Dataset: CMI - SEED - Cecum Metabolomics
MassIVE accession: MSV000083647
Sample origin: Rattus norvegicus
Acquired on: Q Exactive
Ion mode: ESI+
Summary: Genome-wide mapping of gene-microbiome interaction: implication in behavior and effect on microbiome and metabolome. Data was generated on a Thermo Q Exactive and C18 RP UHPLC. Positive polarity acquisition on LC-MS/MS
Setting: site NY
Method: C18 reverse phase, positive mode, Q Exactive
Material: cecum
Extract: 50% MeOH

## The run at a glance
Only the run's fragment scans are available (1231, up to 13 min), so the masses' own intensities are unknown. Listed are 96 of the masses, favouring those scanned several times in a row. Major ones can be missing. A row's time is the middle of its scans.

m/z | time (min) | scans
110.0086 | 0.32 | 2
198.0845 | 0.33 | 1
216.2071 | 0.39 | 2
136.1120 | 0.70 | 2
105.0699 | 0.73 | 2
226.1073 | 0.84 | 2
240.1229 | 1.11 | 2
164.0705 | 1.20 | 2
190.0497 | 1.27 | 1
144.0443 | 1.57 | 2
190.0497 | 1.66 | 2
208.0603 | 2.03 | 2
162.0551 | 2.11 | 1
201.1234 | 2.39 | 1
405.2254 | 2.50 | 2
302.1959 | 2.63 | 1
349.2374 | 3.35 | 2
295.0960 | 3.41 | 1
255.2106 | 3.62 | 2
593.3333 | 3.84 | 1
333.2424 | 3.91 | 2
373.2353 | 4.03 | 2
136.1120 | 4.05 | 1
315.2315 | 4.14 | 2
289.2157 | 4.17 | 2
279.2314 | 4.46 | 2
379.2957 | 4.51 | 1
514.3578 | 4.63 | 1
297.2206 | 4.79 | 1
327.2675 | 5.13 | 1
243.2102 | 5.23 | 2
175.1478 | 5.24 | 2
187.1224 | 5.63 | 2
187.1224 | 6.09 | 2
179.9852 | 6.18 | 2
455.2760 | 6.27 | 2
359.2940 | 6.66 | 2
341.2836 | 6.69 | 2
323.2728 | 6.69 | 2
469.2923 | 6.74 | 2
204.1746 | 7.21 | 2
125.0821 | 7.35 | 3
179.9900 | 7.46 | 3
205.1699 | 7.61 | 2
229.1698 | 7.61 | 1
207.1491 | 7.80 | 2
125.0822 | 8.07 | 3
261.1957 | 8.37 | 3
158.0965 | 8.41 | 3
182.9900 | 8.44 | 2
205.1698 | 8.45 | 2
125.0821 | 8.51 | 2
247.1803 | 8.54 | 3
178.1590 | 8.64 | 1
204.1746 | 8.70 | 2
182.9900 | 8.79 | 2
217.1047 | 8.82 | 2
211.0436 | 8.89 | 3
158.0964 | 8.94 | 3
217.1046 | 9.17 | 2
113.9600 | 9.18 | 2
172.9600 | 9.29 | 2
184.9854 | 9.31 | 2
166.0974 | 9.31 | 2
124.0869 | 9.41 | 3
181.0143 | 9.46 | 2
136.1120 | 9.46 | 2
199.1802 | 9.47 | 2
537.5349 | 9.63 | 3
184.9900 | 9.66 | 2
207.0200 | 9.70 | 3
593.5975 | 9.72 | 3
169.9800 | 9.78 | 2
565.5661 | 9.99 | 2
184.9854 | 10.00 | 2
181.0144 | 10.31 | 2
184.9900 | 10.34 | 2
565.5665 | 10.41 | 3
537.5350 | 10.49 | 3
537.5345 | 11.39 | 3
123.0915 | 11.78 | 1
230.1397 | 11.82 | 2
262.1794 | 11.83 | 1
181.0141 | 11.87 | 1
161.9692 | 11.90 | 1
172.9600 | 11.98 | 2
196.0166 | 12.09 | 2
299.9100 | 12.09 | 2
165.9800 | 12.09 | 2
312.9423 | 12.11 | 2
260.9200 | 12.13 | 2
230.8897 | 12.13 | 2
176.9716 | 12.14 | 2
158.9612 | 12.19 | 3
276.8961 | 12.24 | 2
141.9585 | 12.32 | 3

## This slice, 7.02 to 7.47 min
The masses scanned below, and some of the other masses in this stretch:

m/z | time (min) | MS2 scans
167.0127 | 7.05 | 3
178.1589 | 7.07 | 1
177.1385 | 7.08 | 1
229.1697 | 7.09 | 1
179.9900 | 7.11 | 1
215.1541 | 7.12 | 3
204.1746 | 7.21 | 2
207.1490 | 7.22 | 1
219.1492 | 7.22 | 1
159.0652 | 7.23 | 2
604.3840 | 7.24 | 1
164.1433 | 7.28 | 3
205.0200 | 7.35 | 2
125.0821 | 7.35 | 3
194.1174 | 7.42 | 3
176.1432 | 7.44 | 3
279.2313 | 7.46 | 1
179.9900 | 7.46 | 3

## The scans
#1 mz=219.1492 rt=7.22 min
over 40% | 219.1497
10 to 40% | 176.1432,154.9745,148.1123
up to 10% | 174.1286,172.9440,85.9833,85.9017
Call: Neutral losses: HNCO to 176.1432, CH3NO to 174.1286. Likely formula C13H18N2O ([M+H]+, ion C13H19N2O+). This scan alone may not settle the call. Estimated probability 0.91.

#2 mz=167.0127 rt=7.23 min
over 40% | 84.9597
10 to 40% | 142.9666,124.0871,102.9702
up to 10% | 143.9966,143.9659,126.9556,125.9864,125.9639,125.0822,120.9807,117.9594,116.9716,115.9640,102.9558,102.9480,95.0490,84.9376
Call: Reads as inorganic or metal-containing ion. Estimated probability 0.80.

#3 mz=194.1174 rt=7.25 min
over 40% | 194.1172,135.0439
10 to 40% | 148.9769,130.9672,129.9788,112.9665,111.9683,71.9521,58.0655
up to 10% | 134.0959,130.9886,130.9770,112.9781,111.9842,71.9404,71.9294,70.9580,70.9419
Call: Neutral losses: C3H9N to 135.0439. Assigned product ions: 135.0439 C8H7O2+, 58.0655 C3H8N+. Likely formula C11H16NO2 ([M]+, ion C11H16NO2+).

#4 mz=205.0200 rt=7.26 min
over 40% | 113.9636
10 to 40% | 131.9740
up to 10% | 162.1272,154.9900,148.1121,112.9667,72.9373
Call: Reads as inorganic or metal-containing ion. Estimated probability 0.80.

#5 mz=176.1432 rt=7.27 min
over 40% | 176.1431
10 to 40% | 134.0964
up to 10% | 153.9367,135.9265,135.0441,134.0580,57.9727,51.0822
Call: Neutral losses: C3H6 to 134.0964. Ion formula C12H18N+; adduct and structure open. This scan alone may not settle the call. Estimated probability 0.97.

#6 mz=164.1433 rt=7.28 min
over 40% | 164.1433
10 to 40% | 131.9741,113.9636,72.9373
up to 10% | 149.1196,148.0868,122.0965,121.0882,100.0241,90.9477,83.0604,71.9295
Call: Reads as inorganic or metal-containing ion. Estimated probability 0.80.

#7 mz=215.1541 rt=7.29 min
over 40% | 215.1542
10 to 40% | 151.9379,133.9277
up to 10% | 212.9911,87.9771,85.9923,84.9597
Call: Reads as inorganic or metal-containing ion. Estimated probability 0.80.

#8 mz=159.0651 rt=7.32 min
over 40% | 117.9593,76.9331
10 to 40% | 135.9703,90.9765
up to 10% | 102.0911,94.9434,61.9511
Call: Reads as inorganic or metal-containing ion. Estimated probability 0.80.

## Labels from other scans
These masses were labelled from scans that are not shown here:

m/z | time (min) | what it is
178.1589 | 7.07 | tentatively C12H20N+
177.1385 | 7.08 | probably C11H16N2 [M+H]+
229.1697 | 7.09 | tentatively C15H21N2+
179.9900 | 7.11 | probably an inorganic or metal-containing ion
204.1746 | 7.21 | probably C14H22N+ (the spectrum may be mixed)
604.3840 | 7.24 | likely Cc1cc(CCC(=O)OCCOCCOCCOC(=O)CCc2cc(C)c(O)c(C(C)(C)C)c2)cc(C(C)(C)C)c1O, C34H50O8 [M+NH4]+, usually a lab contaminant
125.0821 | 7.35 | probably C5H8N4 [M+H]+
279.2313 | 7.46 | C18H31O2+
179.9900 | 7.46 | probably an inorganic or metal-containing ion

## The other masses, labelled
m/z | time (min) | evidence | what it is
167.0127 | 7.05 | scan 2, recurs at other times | probably an inorganic or metal-containing ion (perhaps background, or a peak's tail)
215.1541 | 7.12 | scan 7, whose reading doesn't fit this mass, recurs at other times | unlabelled (perhaps background, or a peak's tail)
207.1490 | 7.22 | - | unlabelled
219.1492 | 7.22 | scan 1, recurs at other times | probably C13H18N2O [M+H]+ (perhaps background, or a peak's tail)
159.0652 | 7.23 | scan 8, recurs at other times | probably an inorganic or metal-containing ion (perhaps background, or a peak's tail)
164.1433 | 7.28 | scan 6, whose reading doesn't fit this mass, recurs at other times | unlabelled (perhaps background, or a peak's tail)
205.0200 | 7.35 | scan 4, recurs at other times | probably an inorganic or metal-containing ion (perhaps background, or a peak's tail)
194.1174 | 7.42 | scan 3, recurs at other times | probably C11H16NO2 [M]+ (perhaps background, or a peak's tail)
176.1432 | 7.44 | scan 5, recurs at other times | probably C12H18N+ (perhaps background, or a peak's tail)